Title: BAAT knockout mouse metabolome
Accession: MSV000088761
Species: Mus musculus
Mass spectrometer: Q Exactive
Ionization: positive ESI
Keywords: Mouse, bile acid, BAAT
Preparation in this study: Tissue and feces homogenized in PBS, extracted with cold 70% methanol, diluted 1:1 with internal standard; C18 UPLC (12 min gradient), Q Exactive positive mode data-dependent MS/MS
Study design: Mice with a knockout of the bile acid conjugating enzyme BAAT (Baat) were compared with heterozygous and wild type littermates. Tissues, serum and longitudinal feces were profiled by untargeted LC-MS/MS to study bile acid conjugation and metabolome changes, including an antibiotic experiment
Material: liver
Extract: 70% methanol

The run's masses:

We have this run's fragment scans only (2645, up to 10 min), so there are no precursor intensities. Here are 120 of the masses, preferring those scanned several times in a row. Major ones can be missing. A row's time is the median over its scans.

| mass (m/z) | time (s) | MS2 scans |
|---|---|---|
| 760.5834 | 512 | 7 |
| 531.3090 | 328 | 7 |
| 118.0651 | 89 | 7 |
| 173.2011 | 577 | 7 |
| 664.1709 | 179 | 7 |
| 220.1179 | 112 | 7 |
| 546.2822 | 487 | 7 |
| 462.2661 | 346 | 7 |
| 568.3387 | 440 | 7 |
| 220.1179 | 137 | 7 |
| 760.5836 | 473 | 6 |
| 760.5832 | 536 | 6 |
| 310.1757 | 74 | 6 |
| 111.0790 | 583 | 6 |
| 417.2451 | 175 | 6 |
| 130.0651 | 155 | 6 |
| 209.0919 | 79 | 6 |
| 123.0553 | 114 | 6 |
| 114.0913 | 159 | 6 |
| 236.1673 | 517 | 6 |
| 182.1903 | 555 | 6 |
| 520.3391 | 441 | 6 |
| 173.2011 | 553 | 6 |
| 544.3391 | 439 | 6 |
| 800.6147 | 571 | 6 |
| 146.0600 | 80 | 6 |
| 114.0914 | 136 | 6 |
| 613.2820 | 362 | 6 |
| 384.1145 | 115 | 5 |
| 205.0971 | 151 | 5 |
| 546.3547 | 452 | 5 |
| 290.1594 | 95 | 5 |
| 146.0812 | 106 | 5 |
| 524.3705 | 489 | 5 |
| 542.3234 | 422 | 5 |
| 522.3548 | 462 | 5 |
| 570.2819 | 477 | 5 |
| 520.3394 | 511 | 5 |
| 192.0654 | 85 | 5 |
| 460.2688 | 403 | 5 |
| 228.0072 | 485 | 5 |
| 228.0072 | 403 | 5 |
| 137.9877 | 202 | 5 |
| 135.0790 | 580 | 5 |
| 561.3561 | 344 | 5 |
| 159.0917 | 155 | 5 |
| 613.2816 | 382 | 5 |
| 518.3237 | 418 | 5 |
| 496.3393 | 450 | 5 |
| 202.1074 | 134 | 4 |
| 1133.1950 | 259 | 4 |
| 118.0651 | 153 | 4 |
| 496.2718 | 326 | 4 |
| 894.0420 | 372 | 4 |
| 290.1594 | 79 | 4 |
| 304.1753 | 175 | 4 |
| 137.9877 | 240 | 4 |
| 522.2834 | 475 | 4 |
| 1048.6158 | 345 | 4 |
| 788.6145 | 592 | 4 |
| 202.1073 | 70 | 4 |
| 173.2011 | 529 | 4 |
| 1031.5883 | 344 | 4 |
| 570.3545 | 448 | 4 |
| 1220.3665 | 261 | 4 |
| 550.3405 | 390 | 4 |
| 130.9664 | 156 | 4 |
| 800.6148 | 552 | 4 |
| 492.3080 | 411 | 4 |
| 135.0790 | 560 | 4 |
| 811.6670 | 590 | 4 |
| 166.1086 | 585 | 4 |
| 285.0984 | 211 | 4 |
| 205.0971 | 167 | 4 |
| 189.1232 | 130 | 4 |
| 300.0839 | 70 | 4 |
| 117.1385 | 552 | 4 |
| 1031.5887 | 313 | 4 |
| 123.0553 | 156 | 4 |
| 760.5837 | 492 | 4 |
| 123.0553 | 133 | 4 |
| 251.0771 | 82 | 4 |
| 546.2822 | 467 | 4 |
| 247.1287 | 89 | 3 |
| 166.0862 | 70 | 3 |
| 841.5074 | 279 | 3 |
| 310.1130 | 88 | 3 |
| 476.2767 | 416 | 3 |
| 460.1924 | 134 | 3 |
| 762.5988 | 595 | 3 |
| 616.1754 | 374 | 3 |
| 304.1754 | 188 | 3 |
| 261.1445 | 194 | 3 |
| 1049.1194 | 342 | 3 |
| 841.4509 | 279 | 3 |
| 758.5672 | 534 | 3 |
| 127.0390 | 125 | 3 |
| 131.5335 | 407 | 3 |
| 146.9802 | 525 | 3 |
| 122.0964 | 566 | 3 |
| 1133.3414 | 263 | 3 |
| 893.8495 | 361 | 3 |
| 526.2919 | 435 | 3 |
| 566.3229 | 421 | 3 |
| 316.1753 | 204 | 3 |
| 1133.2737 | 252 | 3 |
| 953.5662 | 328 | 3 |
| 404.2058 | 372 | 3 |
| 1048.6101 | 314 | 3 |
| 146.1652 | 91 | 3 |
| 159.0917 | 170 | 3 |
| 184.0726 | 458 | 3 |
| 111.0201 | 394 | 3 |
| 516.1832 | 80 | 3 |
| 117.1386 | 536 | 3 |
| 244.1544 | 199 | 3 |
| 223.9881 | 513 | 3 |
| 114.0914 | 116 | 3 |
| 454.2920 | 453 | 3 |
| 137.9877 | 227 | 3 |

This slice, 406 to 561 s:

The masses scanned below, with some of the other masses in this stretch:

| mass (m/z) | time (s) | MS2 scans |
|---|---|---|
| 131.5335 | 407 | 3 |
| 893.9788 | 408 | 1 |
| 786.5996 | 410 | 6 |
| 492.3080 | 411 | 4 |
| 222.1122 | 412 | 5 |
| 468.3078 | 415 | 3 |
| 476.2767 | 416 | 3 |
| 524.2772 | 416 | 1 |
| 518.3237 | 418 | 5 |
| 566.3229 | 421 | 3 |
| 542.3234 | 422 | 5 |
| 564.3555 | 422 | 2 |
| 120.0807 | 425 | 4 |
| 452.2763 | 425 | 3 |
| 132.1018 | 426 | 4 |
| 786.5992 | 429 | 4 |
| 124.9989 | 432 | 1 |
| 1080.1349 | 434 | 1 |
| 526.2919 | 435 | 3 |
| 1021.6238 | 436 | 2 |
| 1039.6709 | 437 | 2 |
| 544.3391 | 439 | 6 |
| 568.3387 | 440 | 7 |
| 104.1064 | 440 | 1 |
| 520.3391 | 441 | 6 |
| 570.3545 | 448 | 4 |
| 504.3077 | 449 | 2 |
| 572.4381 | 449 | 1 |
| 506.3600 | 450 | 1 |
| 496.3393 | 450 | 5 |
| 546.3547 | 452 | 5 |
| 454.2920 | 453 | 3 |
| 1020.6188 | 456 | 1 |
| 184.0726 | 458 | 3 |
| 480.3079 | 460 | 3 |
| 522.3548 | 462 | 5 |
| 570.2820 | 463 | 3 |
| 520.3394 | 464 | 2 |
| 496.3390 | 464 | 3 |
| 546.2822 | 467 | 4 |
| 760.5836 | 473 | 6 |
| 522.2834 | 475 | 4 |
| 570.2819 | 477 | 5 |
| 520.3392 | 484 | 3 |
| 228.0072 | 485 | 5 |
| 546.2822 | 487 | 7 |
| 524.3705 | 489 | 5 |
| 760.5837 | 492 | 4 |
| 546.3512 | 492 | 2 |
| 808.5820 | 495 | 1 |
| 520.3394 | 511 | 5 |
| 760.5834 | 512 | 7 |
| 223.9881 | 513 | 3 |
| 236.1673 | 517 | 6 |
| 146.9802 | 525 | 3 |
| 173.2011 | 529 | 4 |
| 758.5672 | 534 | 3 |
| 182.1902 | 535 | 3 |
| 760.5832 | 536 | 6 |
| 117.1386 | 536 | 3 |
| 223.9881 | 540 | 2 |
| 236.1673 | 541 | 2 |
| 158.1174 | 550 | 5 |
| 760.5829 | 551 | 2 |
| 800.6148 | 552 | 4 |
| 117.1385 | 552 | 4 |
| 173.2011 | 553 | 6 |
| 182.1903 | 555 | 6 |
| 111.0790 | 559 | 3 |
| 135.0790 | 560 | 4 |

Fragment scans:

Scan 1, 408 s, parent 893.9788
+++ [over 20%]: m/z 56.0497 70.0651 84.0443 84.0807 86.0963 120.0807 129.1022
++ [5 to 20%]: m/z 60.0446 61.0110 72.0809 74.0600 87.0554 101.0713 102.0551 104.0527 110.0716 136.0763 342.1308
Low-mass fragments fit 136.0763 C8H10NO+, 102.0551 C4H8NO2+, 101.0713 C4H9N2O+, 87.0554 C3H7N2O+, 86.0963 C5H12N+, 84.0807 C5H10N+, 84.0443 C4H6NO+, 74.0600 C3H8NO+, 72.0809 C4H10N+, 70.0651 C4H8N+, 60.0446 C2H6NO+, 56.0497 C3H6N+. Often a marker: 86.0963 (leucine or isoleucine immonium), 84.0807 (lysine or pipecolate immonium), 84.0443 (glutamate or glutamine fragment); isomers are possible. No confident formula. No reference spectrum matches.

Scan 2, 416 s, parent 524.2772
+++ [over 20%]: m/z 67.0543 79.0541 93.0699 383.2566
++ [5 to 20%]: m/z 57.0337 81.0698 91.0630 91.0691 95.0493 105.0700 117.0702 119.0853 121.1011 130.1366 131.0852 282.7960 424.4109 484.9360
Low-mass fragments fit 131.0852 C10H11+, 121.1011 C9H13+, 119.0853 C9H11+, 117.0702 C9H9+, 105.0700 C8H9+, 95.0493 C6H7O+, 93.0699 C7H9+, 81.0698 C6H9+, 79.0541 C6H7+, 67.0543 C5H7+, 57.0337 C3H5O+. Ranked ion formulas (unconfirmed): C27H43NO7P+ 0.43. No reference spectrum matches.

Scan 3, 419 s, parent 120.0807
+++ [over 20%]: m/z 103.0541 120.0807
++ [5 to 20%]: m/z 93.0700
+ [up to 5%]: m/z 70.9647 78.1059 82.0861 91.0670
The ion is C8H10N+. Confidence 1.00.
Assigned peaks:
103.0541 = C8H7+
93.0700 = C7H9+

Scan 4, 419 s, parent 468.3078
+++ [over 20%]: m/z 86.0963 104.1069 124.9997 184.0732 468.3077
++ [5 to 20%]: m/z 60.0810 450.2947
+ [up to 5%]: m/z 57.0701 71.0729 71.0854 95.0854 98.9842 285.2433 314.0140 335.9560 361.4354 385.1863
lysophosphatidylcholine; LPC 14:0; C22H46NO7P; [M+H]+.
Assigned peaks:
468.3077 = C22H47NO7P+ (precursor)
184.0732 = C5H15NO4P+
124.9997 = C2H6O4P+
104.1069 = C5H14NO+
86.0963 = C5H12N+
71.0854 = C5H11+
60.0810 = C3H10N+

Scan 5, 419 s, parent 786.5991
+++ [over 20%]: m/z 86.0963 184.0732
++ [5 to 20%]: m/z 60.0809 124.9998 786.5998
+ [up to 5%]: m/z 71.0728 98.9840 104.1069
Fragments are those of a phosphatidylcholine. Mass fits PC 36:2, C44H84NO8P, as [M+H]+. Sum composition; the individual chains are not resolved.
Assigned peaks:
786.5998 = C44H85NO8P+ (precursor)
184.0732 = C5H15NO4P+
124.9998 = C2H6O4P+
86.0963 = C5H12N+
60.0809 = C3H10N+

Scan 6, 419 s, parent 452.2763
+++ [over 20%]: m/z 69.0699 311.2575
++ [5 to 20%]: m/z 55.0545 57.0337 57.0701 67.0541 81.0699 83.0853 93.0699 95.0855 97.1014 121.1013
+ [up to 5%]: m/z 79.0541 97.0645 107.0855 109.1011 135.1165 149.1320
Lipid: LPE 16:1 (C21H42NO7P, [M+H]+).
Assigned peaks:
311.2575 = C19H35O3+
121.1013 = C9H13+
97.1014 = C7H13+
95.0855 = C7H11+
93.0699 = C7H9+
83.0853 = C6H11+
81.0699 = C6H9+
79.0541 = C6H7+
69.0699 = C5H9+
67.0541 = C5H7+
57.0701 = C4H9+
57.0337 = C3H5O+
55.0545 = C4H7+

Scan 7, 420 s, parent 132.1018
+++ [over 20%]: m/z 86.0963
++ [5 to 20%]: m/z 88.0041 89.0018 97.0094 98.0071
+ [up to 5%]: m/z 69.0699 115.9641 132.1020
Likely formula C6H13NO2 ([M+H]+, ion C6H14NO2+). Confidence 1.00. Class: Carboxylic acids and derivatives.
Assigned peaks:
132.1020 = C6H14NO2+ (precursor)
86.0963 = C5H12N+
Ranked candidates for C6H13NO2 [M+H]+:
Leucine, CC(C)CC(N)C(=O)O (13%)
Isoleucine, CCC(C)C(N)C(=O)O (6%)
Norleucine, CCCCC(N)C(=O)O (4%)
none of these (77%)

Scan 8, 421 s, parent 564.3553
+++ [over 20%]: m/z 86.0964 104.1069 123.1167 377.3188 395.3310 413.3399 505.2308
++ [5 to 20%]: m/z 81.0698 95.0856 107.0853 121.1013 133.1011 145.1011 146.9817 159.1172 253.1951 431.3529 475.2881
The ion is C28H54NO8S+. Confidence 0.97. Class: Steroids and steroid derivatives.
Assigned peaks:
475.2881 = C28H43O4S+
253.1951 = C19H25+
159.1172 = C12H15+
145.1011 = C11H13+
133.1011 = C10H13+
123.1167 = C9H15+
121.1013 = C9H13+
107.0853 = C8H11+
95.0856 = C7H11+
81.0698 = C6H9+

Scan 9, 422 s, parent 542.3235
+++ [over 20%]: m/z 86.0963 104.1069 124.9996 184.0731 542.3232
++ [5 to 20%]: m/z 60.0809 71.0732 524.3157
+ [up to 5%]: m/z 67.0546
LPC 20:5, C28H48NO7P, [M+H]+; lysophosphatidylcholine by its class-specific fragments. Double-bond position and branching are not determined.
Assigned peaks:
542.3232 = C28H49NO7P+ (precursor)
184.0731 = C5H15NO4P+
124.9996 = C2H6O4P+
104.1069 = C5H14NO+
86.0963 = C5H12N+
60.0809 = C3H10N+

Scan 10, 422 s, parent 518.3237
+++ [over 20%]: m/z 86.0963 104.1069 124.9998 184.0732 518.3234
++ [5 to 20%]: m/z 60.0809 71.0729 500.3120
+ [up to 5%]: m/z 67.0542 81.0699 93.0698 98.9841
lysophosphatidylcholine; LPC 18:3; C26H48NO7P; [M+H]+.
Assigned peaks:
518.3234 = C26H49NO7P+ (precursor)
500.3120 = C26H47NO6P+
184.0732 = C5H15NO4P+
124.9998 = C2H6O4P+
104.1069 = C5H14NO+
86.0963 = C5H12N+
60.0809 = C3H10N+

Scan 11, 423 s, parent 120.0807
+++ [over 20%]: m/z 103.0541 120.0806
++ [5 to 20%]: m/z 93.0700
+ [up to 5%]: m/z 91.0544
The ion is C8H10N+. Confidence 1.00.
Assigned peaks:
103.0541 = C8H7+
93.0700 = C7H9+
91.0544 = C7H7+

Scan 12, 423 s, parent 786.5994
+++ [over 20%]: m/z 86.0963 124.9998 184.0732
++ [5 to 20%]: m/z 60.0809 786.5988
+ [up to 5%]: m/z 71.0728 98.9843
Lipid: PC 36:2 (C44H84NO8P, [M+H]+). Sum composition; the individual chains are not resolved.
Assigned peaks:
786.5988 = C44H85NO8P+ (precursor)
184.0732 = C5H15NO4P+
124.9998 = C2H6O4P+
86.0963 = C5H12N+
60.0809 = C3H10N+

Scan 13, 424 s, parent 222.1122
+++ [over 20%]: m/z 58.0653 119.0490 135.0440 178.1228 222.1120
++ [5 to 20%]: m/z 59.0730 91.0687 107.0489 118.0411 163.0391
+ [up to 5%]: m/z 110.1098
The ion is C12H16NO3+. Confidence 1.00.
Assigned peaks:
222.1120 = C12H16NO3+ (precursor)
178.1228 = C11H16NO+
163.0391 = C9H7O3+
135.0440 = C8H7O2+
119.0490 = C8H7O+
118.0411 = C8H6O+•
107.0489 = C7H7O+
58.0653 = C3H8N+

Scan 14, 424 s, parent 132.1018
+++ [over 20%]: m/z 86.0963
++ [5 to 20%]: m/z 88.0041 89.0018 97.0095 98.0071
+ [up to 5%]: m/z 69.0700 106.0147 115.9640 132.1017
Likely formula C6H13NO2 ([M+H]+, ion C6H14NO2+). Confidence 1.00. Class: Carboxylic acids and derivatives.
Assigned peaks:
132.1017 = C6H14NO2+ (precursor)
86.0963 = C5H12N+
Ranked candidates for C6H13NO2 [M+H]+:
Leucine, CC(C)CC(N)C(=O)O (13%)
Isoleucine, CCC(C)C(N)C(=O)O (6%)
Norleucine, CCCCC(N)C(=O)O (4%)
none of these (77%)

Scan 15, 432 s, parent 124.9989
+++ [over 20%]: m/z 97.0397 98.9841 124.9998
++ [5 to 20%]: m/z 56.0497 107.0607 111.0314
Tentative composition C2H6O4P+. Confidence 0.65.
Assigned peaks:
124.9998 = C2H6O4P+ (precursor)
98.9841 = H4O4P+
Ranked candidates:
O=P1(O)OCCO1 as [M+H]+ (6%)
2-Hydroxyethyl phosphate, O=P(O)(O)OCCO as [M+H-H2O]+ (5%)
none of these (89%)

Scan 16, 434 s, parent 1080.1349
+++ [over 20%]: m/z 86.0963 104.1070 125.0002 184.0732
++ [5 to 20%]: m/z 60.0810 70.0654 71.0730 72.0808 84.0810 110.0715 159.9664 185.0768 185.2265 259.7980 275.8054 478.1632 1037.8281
Low-mass fragments fit 104.1070 C5H14NO+, 86.0963 C5H12N+, 84.0810 C5H10N+, 72.0808 C4H10N+, 70.0654 C4H8N+, 60.0810 C3H10N+. Often a marker: 104.1070 (choline), 70.0654 (proline immonium); isomers are possible. No confident formula. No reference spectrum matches.

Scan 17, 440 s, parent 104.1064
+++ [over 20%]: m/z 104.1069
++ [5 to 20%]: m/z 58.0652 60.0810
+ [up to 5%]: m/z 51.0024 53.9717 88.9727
Tentative composition C5H14NO+. Confidence 0.80. Class: Organonitrogen compounds. Possibly formed in the source.
Assigned peaks:
104.1069 = C5H14NO+ (precursor)
60.0810 = C3H10N+
58.0652 = C3H8N+

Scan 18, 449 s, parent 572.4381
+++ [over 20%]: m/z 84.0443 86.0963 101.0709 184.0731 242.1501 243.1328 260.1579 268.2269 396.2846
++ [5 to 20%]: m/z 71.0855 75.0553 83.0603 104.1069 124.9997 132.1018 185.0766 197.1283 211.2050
Low-mass fragments fit 132.1018 C6H14NO2+, 104.1069 C5H14NO+, 101.0709 C4H9N2O+, 86.0963 C5H12N+, 84.0443 C4H6NO+, 83.0603 C4H7N2+, 75.0553 C2H7N2O+, 71.0855 C5H11+. Often a marker: 84.0443 (glutamate or glutamine fragment); isomers are possible. Ranked ion formulas (unconfirmed): C29H58N5O6+ 0.17. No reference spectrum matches.

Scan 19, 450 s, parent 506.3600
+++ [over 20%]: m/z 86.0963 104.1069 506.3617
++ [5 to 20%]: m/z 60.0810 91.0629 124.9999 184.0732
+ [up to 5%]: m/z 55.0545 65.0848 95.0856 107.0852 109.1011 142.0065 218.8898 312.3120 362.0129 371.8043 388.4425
Likely formula C26H52NO6P ([M+H]+, ion C26H53NO6P+). Confidence 0.90. Class: Glycerophospholipids.
Assigned peaks:
506.3617 = C26H53NO6P+ (precursor)
184.0732 = C5H15NO4P+
124.9999 = C2H6O4P+
104.1069 = C5H14NO+
86.0963 = C5H12N+
60.0810 = C3H10N+

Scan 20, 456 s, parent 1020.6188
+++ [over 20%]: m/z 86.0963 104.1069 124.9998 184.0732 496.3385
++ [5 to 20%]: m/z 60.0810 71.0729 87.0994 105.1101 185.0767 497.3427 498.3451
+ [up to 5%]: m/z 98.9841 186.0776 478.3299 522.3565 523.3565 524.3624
Low-mass fragments fit 104.1069 C5H14NO+, 86.0963 C5H12N+, 60.0810 C3H10N+. Often a marker: 104.1069 (choline); isomers are possible. No confident formula. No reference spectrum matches.

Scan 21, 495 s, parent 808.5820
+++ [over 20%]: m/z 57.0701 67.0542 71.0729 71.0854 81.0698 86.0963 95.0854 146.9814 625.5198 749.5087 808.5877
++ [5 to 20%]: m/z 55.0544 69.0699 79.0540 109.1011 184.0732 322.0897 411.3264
Precursor loses C3H9N to 749.5087. Low-mass fragments fit 109.1011 C8H13+, 95.0854 C7H11+, 86.0963 C5H12N+, 81.0698 C6H9+, 79.0540 C6H7+, 71.0854 C5H11+, 69.0699 C5H9+, 67.0542 C5H7+, 57.0701 C4H9+, 55.0544 C4H7+. No confident formula. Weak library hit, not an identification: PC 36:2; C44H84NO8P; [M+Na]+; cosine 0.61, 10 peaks. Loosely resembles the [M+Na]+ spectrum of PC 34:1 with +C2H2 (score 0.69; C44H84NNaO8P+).

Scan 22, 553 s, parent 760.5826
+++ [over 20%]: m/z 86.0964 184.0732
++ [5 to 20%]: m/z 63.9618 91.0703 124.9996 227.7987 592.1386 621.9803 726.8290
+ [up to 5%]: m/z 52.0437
Lipid: PC 34:1 (C42H82NO8P, [M+H]+).
Assigned peaks:
184.0732 = C5H15NO4P+
124.9996 = C2H6O4P+
86.0964 = C5H12N+

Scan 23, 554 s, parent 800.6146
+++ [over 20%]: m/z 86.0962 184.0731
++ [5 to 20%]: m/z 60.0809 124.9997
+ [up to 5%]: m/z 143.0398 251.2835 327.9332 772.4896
The ion is C45H87NO8P+. Confidence 1.00. Class: Glycerophospholipids.
Assigned peaks:
184.0731 = C5H15NO4P+
124.9997 = C2H6O4P+
86.0962 = C5H12N+
60.0809 = C3H10N+

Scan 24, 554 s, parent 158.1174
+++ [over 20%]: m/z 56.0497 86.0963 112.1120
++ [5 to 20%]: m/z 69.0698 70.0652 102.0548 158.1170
Likely formula C8H15NO2 ([M+H]+, ion C8H16NO2+). Confidence 0.86.
Assigned peaks:
158.1170 = C8H16NO2+ (precursor)
112.1120 = C7H14N+
102.0548 = C4H8NO2+
86.0963 = C5H12N+
70.0652 = C4H8N+
69.0698 = C5H9+
56.0497 = C3H6N+
Ranked candidates for C8H15NO2 [M+H]+:
2-(ethenylamino)-4-methylpentanoic acid, C=CNC(CC(C)C)C(=O)O (13%)
2-methyl-4-(2-methylpropyl)-1,3-oxazolidin-5-one, CC(C)CC1NC(C)OC1=O (4%)
none of these (83%)

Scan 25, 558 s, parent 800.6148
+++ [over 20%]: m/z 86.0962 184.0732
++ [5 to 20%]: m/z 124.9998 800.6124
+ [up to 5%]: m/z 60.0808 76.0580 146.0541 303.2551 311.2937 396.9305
The ion is C45H87NO8P+. Confidence 1.00. Class: Glycerophospholipids.
Assigned peaks:
800.6124 = C45H87NO8P+ (precursor)
184.0732 = C5H15NO4P+
124.9998 = C2H6O4P+
86.0962 = C5H12N+
60.0808 = C3H10N+

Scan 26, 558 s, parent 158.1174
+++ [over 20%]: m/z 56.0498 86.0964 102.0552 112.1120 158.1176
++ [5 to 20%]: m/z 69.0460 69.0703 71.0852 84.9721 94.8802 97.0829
Likely formula C8H15NO2 ([M+H]+, ion C8H16NO2+). Confidence 0.84.
Assigned peaks:
158.1176 = C8H16NO2+ (precursor)
112.1120 = C7H14N+
102.0552 = C4H8NO2+
86.0964 = C5H12N+
71.0852 = C5H11+
69.0703 = C5H9+
56.0498 = C3H6N+
Ranked candidates for C8H15NO2 [M+H]+:
2-(ethenylamino)-4-methylpentanoic acid, C=CNC(CC(C)C)C(=O)O (12%)
2-methyl-4-(2-methylpropyl)-1,3-oxazolidin-5-one, CC(C)CC1NC(C)OC1=O (4%)
none of these (84%)

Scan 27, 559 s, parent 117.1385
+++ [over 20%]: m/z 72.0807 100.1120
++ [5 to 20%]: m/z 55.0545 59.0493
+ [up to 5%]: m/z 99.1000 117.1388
Likely formula C6H16N2 ([M+H]+, ion C6H17N2+). Confidence 0.99. Class: Organonitrogen compounds.
Assigned peaks:
117.1388 = C6H17N2+ (precursor)
100.1120 = C6H14N+
72.0807 = C4H10N+
55.0545 = C4H7+

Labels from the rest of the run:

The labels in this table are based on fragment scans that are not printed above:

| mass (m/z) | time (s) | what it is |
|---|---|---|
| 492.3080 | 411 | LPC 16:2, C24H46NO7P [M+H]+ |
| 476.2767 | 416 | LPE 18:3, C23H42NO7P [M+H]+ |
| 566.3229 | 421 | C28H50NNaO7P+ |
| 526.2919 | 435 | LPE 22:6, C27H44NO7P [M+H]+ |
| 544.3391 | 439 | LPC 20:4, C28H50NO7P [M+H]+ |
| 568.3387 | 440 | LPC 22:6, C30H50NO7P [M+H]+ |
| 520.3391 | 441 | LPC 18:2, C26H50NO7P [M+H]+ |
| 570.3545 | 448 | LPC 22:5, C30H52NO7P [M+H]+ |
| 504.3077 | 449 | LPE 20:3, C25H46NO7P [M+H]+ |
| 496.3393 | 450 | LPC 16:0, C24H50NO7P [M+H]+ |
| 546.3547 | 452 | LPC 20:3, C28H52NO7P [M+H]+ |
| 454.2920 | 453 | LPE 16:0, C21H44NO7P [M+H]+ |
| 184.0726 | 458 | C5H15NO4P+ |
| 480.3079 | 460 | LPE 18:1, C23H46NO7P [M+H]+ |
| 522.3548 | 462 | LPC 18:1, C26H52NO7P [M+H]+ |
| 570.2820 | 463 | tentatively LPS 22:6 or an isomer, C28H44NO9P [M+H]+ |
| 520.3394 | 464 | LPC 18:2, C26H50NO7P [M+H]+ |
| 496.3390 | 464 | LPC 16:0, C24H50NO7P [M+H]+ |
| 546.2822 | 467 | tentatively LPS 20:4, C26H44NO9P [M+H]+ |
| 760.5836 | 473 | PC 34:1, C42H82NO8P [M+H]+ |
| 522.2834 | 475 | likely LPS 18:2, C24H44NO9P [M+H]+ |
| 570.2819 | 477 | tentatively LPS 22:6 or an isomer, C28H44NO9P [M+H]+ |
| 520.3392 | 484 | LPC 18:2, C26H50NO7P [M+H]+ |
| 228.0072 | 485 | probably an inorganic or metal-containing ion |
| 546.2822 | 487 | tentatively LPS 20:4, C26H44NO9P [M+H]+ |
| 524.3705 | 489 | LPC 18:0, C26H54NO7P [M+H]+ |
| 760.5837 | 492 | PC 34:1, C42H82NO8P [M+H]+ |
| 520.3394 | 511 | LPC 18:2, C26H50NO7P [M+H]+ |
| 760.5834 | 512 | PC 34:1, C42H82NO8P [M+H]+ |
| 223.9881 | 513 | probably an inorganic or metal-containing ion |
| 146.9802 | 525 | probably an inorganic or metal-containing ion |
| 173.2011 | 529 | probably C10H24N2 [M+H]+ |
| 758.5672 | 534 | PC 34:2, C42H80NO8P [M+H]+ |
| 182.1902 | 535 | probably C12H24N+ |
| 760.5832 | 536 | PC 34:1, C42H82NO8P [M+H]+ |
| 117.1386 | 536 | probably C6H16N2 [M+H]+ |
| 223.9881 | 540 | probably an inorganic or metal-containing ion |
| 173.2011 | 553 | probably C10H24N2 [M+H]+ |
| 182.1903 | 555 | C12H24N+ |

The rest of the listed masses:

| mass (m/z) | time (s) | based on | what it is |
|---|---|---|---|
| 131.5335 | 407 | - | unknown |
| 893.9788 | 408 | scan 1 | unknown |
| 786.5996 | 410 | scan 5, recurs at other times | PC 36:2, C44H84NO8P [M+H]+ (perhaps background, or a peak's tail) |
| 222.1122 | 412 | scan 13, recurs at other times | C12H16NO3+ (perhaps background, or a peak's tail) |
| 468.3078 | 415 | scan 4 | LPC 14:0, C22H46NO7P [M+H]+ |
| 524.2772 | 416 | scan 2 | unknown |
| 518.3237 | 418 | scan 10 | LPC 18:3, C26H48NO7P [M+H]+ |
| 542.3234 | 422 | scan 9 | LPC 20:5, C28H48NO7P [M+H]+ |
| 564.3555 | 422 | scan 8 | C28H54NO8S+ |
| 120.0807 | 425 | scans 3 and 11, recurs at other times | C8H10N+ (perhaps background, or a peak's tail) |
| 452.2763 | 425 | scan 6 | LPE 16:1, C21H42NO7P [M+H]+ |
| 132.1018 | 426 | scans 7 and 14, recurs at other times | probably C6H13NO2 [M+H]+ (perhaps background, or a peak's tail) |
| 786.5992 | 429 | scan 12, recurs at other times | PC 36:2, C44H84NO8P [M+H]+ (perhaps background, or a peak's tail) |
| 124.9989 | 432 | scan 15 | tentatively C2H6O4P+ |
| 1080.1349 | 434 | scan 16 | unknown |
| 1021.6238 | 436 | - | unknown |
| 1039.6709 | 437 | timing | probably [2M+H]+ of the molecule that gives 520.3391 (LPC 18:2) |
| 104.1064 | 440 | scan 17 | tentatively C5H14NO+ |
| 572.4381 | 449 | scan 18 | unknown |
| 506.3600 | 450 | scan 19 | probably C26H52NO6P [M+H]+ |
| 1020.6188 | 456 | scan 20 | unknown |
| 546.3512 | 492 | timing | probably [M+Na]+ of the molecule that gives 524.3705 (LPC 18:0) |
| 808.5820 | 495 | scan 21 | unknown |
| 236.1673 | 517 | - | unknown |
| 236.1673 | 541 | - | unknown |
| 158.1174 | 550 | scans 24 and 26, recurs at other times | probably C8H15NO2 [M+H]+ (perhaps background, or a peak's tail) |
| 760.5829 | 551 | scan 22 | PC 34:1, C42H82NO8P [M+H]+ |
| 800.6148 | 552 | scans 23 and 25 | C45H87NO8P+ |
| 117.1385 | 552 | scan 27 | probably C6H16N2 [M+H]+ |
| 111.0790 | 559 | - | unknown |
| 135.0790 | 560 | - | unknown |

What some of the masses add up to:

- At 441 s, 2 masses probably come from one molecule, LPC 18:2 (C26H50NO7P): 520.3391 [M+H]+ and 1039.6709 [2M+H]+.
- At 489 s, 2 masses probably come from one molecule, LPC 18:0 (C26H54NO7P): 524.3705 [M+H]+ and 546.3512 [M+Na]+.